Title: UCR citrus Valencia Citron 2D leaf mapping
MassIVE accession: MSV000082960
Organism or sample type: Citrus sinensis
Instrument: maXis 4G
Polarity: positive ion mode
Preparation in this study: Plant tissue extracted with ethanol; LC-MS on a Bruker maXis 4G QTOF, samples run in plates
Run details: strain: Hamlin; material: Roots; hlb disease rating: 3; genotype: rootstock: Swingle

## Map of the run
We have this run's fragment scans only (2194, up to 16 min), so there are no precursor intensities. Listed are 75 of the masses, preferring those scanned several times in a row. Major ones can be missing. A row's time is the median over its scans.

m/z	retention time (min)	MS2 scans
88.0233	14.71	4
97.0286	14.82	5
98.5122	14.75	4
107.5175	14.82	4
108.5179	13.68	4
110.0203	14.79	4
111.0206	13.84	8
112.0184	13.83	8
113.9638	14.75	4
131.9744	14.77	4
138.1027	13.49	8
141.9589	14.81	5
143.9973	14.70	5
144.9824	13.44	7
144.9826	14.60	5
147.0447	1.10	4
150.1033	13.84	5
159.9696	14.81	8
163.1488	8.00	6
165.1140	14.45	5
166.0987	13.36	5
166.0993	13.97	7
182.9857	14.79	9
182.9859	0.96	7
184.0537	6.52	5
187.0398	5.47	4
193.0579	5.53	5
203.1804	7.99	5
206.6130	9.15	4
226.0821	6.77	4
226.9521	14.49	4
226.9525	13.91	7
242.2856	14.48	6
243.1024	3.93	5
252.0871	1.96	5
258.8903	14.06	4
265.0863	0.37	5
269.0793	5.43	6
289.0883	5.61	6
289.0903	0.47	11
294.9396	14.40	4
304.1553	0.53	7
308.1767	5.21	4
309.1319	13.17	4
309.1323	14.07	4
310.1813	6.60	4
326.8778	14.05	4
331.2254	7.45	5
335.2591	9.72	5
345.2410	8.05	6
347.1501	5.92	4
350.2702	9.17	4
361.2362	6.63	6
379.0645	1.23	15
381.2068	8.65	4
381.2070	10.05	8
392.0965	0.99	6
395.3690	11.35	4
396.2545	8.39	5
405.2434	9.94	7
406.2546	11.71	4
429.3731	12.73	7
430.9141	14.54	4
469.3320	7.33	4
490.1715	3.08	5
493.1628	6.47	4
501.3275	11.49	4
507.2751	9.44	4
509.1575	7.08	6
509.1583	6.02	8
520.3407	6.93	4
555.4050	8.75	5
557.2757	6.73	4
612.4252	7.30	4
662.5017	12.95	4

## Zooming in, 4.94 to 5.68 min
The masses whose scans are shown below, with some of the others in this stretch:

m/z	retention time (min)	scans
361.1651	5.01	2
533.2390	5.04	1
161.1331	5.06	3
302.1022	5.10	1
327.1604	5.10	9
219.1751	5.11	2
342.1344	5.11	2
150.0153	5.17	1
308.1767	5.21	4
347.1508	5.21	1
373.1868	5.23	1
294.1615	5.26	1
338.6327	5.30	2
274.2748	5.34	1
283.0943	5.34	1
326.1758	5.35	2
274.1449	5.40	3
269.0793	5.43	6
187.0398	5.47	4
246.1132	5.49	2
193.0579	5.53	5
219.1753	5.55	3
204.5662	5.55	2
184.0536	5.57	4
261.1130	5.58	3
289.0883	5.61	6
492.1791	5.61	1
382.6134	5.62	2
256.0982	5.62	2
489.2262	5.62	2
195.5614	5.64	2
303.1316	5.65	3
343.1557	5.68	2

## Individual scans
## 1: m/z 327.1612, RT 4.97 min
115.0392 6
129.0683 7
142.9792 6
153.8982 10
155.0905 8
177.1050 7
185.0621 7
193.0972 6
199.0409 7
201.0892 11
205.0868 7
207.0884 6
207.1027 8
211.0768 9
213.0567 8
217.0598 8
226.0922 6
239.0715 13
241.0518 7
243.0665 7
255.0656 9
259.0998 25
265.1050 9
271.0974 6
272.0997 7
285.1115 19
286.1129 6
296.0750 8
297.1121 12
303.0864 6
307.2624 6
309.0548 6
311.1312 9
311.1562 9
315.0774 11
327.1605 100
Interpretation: Neutral losses: C4H8 to 271.0974, C5H8 to 259.0998. Composition C20H23O4+; not identified further. A better scan would help confirm this.

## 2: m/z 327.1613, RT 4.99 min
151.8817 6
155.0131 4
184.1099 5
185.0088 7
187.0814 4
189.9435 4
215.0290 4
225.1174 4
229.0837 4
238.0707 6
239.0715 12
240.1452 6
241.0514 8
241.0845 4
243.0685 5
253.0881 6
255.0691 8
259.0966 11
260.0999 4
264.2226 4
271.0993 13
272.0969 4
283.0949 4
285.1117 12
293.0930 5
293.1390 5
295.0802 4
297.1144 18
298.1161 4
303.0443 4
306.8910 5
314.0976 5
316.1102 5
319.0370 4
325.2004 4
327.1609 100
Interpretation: Neutral losses: C4H8 to 271.0993. Best ion formula, uncertain: C20H23O4+.

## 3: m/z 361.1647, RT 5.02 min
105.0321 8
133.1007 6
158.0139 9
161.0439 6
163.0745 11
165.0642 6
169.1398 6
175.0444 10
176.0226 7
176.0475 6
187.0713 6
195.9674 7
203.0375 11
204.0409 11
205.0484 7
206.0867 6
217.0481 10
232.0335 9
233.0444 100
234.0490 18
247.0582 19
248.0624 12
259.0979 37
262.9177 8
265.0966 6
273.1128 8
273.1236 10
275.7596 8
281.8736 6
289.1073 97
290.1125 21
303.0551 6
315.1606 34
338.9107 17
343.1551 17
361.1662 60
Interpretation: Peaks explained: 315.1606 C19H23O4+, 289.1073 C16H17O5+, 259.0979 C15H15O4+, 233.0444 C12H9O5+. Likely formula C20H24O6 ([M+H]+, ion C20H25O6+). (p = 0.91)

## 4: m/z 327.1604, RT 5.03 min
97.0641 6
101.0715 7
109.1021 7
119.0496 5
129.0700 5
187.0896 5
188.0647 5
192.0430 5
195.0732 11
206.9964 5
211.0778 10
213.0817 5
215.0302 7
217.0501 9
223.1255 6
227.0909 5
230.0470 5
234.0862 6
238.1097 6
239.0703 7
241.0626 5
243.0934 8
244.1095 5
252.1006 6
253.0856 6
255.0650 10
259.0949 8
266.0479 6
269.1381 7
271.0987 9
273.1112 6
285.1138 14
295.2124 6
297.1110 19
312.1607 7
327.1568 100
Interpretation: Neutral losses: C3H6 to 285.1138, C4H8 to 271.0987. Best ion formula, uncertain: C20H23O4+.

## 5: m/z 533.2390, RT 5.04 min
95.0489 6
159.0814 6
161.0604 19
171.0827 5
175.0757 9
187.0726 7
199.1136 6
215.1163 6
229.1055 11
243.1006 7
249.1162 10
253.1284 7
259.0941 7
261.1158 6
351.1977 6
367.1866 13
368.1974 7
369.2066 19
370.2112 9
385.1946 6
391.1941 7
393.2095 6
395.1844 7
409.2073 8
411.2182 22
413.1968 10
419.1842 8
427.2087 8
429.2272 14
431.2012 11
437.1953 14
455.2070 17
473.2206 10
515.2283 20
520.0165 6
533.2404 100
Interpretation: Assigned product ions: 515.2283 C28H35O9+, 411.2182 C25H31O5+. Composition C28H37O10+; not identified further. (p = 1.00)

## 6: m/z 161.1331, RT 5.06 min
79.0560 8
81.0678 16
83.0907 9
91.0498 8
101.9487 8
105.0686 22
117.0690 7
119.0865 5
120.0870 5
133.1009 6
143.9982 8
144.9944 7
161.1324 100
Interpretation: Neutral losses: C3H6 to 119.0865. Composition C12H17+; not identified further. A better scan would help confirm this.

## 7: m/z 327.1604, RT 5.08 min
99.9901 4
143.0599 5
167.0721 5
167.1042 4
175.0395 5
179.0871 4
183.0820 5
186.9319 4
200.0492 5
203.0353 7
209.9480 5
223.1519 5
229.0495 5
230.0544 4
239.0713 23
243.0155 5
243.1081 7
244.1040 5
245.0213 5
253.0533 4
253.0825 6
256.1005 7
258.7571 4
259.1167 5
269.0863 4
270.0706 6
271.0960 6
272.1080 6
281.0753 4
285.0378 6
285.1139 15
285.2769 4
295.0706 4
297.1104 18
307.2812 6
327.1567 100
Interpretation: Neutral losses: C3H6 to 285.1139. Best ion formula, uncertain: C20H23O4+.

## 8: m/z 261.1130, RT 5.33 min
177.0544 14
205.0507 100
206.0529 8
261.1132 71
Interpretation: Likely formula C15H16O4 ([M+H]+, ion C15H17O4+). (p = 0.99) Class: Coumarins and derivatives.

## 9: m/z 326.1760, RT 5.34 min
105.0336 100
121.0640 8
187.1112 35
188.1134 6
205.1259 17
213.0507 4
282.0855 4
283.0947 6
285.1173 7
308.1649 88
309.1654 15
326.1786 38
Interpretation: Likely formula C20H23NO3 ([M+H]+, ion C20H24NO3+). (p = 0.92)

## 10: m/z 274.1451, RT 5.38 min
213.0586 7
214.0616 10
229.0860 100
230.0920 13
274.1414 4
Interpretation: Composition C16H20NO3+; not identified further. (p = 0.93)

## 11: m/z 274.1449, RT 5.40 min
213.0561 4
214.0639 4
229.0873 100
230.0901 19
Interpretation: Composition C16H20NO3+; not identified further. (p = 0.93)

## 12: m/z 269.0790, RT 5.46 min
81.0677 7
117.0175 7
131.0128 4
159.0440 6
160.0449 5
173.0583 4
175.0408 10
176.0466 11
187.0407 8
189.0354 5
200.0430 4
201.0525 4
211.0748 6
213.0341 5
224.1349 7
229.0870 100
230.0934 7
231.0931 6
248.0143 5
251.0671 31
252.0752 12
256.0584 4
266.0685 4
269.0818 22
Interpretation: Likely formula C14H14O4 ([M+Na]+, ion C14H14NaO4+). (p = 0.91)

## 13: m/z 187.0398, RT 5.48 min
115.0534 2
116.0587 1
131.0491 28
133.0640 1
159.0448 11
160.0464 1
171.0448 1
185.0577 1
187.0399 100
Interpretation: Composition C11H7O3+; not identified further. (p = 0.99) Class: Coumarins and derivatives.

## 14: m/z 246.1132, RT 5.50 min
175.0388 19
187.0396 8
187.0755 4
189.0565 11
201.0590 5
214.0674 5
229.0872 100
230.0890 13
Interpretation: Composition C14H16NO3+; not identified further. (p = 1.00).
Ranked candidates: Seselin, CC1(C)C=Cc2c(ccc3ccc(=O)oc23)O1 as [M+NH4]+ 0.09; 3-amino-2,2-dimethyl-3,4-dihydropyrano[3,2-g]chromen-8-one, CC1(C)Oc2cc3oc(=O)ccc3cc2CC1N as [M+H]+ 0.08; 2,2-dimethylpyrano[3,2-h]chromen-9-one, CC1(C)C=Cc2ccc3ccc(=O)oc3c2O1 as [M+NH4]+ 0.04; angenomalin, C=C(C)C1Cc2c(ccc3ccc(=O)oc23)O1 as [M+NH4]+ 0.03; something else 0.76

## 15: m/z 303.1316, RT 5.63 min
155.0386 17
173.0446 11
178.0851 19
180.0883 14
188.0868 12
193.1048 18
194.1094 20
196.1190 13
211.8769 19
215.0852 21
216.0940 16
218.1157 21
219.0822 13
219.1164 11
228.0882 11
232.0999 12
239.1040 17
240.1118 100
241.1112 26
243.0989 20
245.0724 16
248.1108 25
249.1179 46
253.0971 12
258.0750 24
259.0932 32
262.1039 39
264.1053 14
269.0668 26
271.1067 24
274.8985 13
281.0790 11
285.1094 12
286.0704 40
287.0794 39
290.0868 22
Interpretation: Neutral losses: CH4O to 271.1067, C2H7N to 258.0750.

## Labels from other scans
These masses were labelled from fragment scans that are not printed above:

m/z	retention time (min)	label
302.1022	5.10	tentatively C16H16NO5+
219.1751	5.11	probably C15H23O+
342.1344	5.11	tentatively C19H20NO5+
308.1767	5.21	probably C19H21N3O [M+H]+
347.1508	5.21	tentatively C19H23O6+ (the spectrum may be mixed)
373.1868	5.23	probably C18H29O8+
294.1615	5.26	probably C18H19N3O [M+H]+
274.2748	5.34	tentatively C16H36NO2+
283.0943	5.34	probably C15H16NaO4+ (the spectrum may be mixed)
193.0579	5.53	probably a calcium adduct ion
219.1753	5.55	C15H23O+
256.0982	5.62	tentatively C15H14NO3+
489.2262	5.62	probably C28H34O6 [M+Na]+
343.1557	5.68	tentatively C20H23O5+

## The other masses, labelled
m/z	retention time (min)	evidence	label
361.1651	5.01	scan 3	probably C20H24O6 [M+H]+
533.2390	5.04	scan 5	C28H37O10+
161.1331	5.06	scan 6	probably C12H17+
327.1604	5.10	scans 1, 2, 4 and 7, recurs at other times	probably C20H23O4+ (perhaps background, or a peak's tail)
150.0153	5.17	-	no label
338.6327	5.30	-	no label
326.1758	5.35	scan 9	probably C20H23NO3 [M+H]+
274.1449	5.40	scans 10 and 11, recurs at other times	C16H20NO3+ (perhaps background, or a peak's tail)
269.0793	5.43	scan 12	probably C14H14O4 [M+Na]+
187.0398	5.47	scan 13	C11H7O3+
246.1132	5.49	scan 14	C14H16NO3+
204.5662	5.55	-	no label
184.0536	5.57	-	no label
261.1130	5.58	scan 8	probably C15H16O4 [M+H]+
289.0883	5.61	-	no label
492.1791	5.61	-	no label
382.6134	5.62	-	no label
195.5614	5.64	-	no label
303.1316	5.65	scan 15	no label